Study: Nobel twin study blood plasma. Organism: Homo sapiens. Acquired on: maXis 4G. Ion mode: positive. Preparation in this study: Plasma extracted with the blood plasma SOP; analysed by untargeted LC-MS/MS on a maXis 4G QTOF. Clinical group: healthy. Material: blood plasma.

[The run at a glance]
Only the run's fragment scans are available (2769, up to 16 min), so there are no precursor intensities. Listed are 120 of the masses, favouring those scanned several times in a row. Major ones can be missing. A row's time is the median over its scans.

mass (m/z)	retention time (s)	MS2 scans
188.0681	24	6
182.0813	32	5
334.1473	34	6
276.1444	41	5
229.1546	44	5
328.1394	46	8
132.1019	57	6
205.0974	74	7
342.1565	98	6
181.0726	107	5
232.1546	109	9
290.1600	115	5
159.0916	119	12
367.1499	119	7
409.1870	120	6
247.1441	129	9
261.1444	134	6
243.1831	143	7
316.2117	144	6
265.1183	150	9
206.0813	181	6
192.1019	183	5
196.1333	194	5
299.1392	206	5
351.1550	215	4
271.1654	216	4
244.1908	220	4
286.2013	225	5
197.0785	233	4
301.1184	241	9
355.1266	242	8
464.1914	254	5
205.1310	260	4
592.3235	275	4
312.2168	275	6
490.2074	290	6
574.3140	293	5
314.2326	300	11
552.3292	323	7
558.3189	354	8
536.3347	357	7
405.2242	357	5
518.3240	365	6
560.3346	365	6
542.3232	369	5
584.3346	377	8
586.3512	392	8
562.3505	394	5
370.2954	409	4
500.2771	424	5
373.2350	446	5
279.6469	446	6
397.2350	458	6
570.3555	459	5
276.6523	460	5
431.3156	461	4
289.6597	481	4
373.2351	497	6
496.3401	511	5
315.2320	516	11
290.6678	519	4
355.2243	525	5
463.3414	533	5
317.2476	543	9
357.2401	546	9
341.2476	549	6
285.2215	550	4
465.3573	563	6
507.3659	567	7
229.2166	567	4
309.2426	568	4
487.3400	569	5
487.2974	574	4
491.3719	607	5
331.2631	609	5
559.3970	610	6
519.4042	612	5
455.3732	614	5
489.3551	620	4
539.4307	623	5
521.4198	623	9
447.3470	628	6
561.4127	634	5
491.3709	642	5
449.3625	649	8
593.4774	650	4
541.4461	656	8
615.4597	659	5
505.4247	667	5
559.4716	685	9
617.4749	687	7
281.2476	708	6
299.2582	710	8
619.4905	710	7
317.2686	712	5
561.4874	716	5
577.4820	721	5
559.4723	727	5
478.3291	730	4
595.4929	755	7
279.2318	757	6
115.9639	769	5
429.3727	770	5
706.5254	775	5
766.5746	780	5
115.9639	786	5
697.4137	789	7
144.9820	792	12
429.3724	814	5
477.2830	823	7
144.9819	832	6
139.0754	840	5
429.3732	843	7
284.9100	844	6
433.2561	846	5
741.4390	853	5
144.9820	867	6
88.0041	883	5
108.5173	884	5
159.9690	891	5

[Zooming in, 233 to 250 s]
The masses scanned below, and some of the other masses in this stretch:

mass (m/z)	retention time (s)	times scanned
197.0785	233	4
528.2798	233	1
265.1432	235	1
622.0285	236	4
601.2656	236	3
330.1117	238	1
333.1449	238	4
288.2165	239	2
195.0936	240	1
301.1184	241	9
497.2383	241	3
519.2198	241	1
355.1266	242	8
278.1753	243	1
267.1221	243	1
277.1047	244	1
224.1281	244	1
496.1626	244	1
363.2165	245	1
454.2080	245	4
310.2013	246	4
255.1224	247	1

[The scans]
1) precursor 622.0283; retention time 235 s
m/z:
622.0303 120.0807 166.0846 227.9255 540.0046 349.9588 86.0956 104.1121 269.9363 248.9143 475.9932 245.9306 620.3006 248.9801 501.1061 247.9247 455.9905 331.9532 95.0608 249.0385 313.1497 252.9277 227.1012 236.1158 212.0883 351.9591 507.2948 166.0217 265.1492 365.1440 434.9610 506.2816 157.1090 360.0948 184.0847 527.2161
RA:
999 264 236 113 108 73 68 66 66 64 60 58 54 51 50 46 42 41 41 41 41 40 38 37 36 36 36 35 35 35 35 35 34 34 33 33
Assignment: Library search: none. Formula: undetermined. By mass alone: 120.0807 C8H10N+, 95.0608 C5H7N2+. Possible markers: 120.0807 (phenylalanine immonium).

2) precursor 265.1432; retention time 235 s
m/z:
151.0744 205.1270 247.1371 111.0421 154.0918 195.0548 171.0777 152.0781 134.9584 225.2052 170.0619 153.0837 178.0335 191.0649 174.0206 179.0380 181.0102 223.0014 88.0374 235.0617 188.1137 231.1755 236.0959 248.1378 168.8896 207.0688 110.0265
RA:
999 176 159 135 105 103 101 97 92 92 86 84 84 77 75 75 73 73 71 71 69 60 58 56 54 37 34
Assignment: Likely formula C15H20O4 ([M+H]+, ion C15H21O4+). (p = 0.93).
Ranked candidates for C15H20O4 [M+H]+: Gamma-CEHC, Cc1c(O)cc2c(c1C)OC(C)(CCC(=O)O)CC2: 42% | Cc1cc(O)c(C)c2c1OC(C)(CCC(=O)O)CC2: 18% | something else: 40%
Peak formulas, by exact mass: 151.0744 C9H11O2+

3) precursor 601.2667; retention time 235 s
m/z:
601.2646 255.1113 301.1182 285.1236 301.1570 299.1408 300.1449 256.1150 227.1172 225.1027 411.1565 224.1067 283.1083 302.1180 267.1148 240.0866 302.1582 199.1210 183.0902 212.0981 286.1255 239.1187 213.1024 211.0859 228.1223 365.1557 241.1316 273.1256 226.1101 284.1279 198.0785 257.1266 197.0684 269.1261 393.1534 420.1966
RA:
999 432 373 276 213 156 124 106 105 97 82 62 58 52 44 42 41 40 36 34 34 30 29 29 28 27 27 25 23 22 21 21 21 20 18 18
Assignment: Likely formula C33H36N4O7 ([M+H]+, ion C33H37N4O7+). (p = 0.95).
Peak formulas, by exact mass: 601.2646 precursor | 420.1966 C29H26NO2+ | 411.1565 C25H21N3O3+• | 302.1180 C20H16NO2+ | 301.1570 C20H19N3+• | 301.1182 C16H17N2O4+ | 300.1449 C14H22NO6+ | 299.1408 C20H17N3+• | 285.1236 C16H17N2O3+ | 284.1279 C17H18NO3+ | 283.1083 C16H15N2O3+ | 240.0866 C11H14NO5+ | 227.1172 C14H15N2O+ | 225.1027 C14H13N2O+ | 224.1067 C15H14NO+ | 213.1024 C13H13N2O+ | 211.0859 C13H11N2O+

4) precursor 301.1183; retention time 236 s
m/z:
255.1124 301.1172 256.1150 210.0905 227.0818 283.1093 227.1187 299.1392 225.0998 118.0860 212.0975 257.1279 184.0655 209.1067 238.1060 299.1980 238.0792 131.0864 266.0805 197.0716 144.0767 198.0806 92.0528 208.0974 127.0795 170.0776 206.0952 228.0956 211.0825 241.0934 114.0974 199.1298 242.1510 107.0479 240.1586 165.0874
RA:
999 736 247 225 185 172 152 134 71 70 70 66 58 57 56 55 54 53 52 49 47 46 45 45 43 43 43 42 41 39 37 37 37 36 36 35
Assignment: Likely formula C16H16N2O4 ([M+H]+, ion C16H17N2O4+). (p = 0.81).
Peak formulas, by exact mass: 301.1172 precursor | 266.0805 C16H12NO3+ | 257.1279 C15H17N2O2+ | 255.1124 C15H15N2O2+ | 227.0818 C13H11N2O2+ | 210.0905 C14H12NO+ | 209.1067 C14H13N2+ | 208.0974 C11H14NO3+ | 206.0952 C15H12N+ | 197.0716 C12H9N2O+

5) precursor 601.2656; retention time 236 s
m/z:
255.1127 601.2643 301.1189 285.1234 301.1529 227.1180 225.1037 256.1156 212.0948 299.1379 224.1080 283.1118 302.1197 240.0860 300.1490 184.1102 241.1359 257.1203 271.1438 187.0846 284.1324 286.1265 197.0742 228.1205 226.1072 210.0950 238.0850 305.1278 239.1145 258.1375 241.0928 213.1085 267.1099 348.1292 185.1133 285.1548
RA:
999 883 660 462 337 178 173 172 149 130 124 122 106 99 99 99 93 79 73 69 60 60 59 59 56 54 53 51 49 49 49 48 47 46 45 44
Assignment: Likely formula C33H36N4O7 ([M+H]+, ion C33H37N4O7+). (p = 0.90).
Peak formulas, by exact mass: 601.2643 precursor | 305.1278 C19H17N2O2+ | 301.1189 C16H17N2O4+ | 300.1490 C20H18N3+ | 299.1379 C17H19N2O3+ | 285.1548 C12H21N4O4+ | 285.1234 C16H17N2O3+ | 283.1118 C21H15O+ | 271.1438 C16H19N2O2+ | 255.1127 C15H15N2O2+ | 241.0928 C9H13N4O4+ | 240.0860 C11H14NO5+ | 239.1145 C10H15N4O3+ | 227.1180 C14H15N2O+ | 213.1085 C6H17N2O6+ | 212.0948 C13H12N2O+•

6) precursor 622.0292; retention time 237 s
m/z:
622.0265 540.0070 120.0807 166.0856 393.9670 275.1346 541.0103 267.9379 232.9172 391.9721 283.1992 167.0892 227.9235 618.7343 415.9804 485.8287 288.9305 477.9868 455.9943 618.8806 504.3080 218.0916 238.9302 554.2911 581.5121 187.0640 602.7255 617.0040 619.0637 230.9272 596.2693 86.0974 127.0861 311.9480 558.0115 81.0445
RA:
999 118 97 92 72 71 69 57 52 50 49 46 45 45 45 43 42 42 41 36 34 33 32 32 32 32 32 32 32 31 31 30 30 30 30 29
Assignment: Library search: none. Formula: undetermined. Mass differences fit CH2O2 + H2O to 558.0115. By mass alone: 127.0861 C6H11N2O+, 120.0807 C8H10N+, 81.0445 C4H5N2+. Possible markers: 120.0807 (phenylalanine immonium).

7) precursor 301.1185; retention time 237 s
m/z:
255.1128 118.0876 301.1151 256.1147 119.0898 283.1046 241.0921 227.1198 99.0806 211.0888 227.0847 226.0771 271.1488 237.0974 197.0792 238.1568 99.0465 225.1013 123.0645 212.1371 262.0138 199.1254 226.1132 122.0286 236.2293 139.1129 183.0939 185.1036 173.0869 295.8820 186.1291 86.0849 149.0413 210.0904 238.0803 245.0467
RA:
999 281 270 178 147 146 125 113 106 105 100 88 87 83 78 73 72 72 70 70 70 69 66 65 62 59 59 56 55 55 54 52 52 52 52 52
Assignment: Composition C16H17N2O4+; not identified further.

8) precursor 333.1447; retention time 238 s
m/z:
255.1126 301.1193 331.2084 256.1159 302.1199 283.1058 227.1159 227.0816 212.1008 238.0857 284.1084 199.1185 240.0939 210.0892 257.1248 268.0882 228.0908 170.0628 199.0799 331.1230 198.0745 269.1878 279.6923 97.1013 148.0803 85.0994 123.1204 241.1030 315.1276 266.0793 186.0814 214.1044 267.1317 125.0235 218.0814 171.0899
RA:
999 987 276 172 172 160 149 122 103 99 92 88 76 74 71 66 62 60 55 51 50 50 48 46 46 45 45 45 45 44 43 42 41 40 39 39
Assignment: Tentative composition C17H21N2O5+. This scan alone may not settle the call.

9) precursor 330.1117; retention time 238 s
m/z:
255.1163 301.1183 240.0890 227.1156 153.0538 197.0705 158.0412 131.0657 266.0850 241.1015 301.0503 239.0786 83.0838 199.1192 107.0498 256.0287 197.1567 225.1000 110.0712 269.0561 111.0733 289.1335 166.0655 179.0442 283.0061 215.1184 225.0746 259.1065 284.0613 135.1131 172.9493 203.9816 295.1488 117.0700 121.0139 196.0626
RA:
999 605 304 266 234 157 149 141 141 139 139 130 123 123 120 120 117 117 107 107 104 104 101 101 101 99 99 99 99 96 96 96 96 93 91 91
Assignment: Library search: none. Formula: undetermined. By mass alone: 166.0655 C12H8N+, 135.1131 C5H15N2O2+, 117.0700 C9H9+, 110.0712 C5H8N3+.

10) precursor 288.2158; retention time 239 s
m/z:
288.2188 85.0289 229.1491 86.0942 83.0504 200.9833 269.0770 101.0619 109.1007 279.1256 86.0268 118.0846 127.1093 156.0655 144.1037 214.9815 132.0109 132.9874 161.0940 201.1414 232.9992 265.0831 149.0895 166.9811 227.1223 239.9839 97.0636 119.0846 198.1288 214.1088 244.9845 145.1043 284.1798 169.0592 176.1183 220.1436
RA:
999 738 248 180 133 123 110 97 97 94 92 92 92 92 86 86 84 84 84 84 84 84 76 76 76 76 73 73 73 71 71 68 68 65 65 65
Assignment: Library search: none. Formula: undetermined. By mass alone: 109.1007 C8H13+, 85.0289 C4H5O2+.

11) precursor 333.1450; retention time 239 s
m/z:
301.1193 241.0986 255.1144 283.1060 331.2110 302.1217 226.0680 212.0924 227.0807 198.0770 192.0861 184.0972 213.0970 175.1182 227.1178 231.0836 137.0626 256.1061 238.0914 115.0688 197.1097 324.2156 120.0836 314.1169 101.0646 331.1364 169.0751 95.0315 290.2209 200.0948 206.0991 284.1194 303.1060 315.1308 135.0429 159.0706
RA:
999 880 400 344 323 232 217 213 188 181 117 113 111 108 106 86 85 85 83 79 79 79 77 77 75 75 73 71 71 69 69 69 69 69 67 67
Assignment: Tentative composition C17H21N2O5+. This scan alone may not settle the call.

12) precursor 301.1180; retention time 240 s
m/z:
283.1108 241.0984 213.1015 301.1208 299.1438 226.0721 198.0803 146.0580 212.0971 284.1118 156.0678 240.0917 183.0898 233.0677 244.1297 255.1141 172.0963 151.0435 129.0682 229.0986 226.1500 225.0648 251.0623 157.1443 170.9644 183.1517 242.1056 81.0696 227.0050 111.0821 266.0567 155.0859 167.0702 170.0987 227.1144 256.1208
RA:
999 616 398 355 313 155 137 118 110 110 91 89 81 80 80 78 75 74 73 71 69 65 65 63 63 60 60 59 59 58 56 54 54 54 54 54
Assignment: Composition C16H17N2O4+; not identified further. This scan alone may not settle the call.

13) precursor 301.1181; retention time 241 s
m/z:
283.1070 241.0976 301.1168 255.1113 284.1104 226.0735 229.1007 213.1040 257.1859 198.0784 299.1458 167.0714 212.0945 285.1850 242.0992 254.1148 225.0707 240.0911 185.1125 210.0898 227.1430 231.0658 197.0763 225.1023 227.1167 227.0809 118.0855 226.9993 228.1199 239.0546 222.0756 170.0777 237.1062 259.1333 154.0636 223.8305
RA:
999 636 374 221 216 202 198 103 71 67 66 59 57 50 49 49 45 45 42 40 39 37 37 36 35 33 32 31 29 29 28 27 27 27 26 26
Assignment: Composition C16H17N2O4+; not identified further. This scan alone may not settle the call. (p = 0.92).
Peak formulas, by exact mass: 301.1168 precursor | 283.1070 C16H15N2O3+ | 241.0976 C14H13N2O2+ | 226.0735 C13H10N2O2+•

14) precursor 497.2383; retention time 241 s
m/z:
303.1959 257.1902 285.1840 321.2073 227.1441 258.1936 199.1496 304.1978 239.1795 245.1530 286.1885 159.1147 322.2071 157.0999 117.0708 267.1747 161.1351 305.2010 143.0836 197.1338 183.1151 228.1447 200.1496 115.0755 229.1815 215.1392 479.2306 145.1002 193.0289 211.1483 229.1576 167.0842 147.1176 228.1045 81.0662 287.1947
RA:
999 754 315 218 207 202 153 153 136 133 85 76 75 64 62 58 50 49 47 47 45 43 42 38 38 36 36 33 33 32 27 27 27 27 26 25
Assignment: Tentative composition C25H37O10+. This scan alone may not settle the call. (p = 0.84).
Peak formulas, by exact mass: 303.1959 C19H27O3+ | 285.1840 C19H25O2+ | 267.1747 C19H23O+ | 257.1902 C18H25O+ | 245.1530 C16H21O2+ | 239.1795 C18H23+

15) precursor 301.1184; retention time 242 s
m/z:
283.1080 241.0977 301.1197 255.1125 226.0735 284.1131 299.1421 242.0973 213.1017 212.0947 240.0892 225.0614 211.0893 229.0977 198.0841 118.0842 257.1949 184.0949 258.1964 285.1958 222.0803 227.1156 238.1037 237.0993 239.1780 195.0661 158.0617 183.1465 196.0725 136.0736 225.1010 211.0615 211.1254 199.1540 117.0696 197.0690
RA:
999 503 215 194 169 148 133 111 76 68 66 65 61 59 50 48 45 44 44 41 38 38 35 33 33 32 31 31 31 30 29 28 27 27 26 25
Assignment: Likely formula C16H16N2O4 ([M+H]+, ion C16H17N2O4+). (p = 0.86).
Peak formulas, by exact mass: 301.1197 precursor | 283.1080 C16H15N2O3+ | 255.1125 C15H15N2O2+ | 241.0977 C14H13N2O2+ | 229.0977 C13H13N2O2+ | 226.0735 C13H10N2O2+• | 213.1017 C13H13N2O+

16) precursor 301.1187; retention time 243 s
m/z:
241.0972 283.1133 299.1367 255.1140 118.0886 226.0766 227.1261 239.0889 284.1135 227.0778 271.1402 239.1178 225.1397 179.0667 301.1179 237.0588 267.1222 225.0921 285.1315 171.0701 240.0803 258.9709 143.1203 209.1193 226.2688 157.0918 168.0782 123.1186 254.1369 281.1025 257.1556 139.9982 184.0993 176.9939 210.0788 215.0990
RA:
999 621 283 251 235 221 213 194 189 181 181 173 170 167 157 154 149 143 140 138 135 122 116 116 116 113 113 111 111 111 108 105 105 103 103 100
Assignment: Tentative composition C16H17N2O4+. Much of the strong signal is not assigned to this ion.

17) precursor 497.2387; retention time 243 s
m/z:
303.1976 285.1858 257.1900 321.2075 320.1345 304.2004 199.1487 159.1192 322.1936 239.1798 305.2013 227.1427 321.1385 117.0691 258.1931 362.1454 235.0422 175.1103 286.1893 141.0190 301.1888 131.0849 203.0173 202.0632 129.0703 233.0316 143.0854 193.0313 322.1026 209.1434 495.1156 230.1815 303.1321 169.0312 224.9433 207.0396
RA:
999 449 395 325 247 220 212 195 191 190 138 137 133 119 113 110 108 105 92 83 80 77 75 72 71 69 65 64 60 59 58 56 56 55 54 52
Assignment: Composition C25H37O10+; not identified further. This scan alone may not settle the call.

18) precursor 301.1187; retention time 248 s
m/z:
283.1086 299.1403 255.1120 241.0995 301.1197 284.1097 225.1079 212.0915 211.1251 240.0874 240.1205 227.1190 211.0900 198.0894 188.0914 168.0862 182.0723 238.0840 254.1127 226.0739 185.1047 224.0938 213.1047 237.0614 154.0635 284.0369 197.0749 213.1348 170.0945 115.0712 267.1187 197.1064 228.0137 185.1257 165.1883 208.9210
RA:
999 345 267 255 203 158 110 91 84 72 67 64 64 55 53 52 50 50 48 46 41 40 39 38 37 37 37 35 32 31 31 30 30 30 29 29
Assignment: Composition C16H17N2O4+; not identified further. This scan alone may not settle the call.

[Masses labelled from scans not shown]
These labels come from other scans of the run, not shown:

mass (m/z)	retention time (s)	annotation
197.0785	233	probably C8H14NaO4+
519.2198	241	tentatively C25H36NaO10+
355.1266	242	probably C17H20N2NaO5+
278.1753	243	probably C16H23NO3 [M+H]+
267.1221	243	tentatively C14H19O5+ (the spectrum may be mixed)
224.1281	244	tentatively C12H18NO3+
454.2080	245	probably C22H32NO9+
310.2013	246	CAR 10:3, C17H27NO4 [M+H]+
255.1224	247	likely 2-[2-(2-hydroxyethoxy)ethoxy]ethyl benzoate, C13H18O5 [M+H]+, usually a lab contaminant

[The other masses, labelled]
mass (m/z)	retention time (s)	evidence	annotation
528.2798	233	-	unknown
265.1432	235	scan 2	probably C15H20O4 [M+H]+
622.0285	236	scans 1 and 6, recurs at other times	unknown (perhaps background, or a peak's tail)
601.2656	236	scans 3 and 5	probably C33H36N4O7 [M+H]+
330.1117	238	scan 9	unknown
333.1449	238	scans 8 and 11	tentatively C17H21N2O5+
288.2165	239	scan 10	unknown
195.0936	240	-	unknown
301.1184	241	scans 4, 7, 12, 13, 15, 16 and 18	probably C16H16N2O4 [M+H]+
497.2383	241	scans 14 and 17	tentatively C25H37O10+
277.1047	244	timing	probably [M+Na]+ of the molecule that gives 255.1224 (likely 2-[2-(2-hydroxyethoxy)ethoxy]ethyl benzoate), usually a lab contaminant
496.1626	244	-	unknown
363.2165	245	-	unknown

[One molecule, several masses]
- At 247 s, 2 masses probably come from one molecule, likely 2-[2-(2-hydroxyethoxy)ethoxy]ethyl benzoate (C13H18O5), usually a lab contaminant: 255.1224 [M+H]+ and 277.1047 [M+Na]+.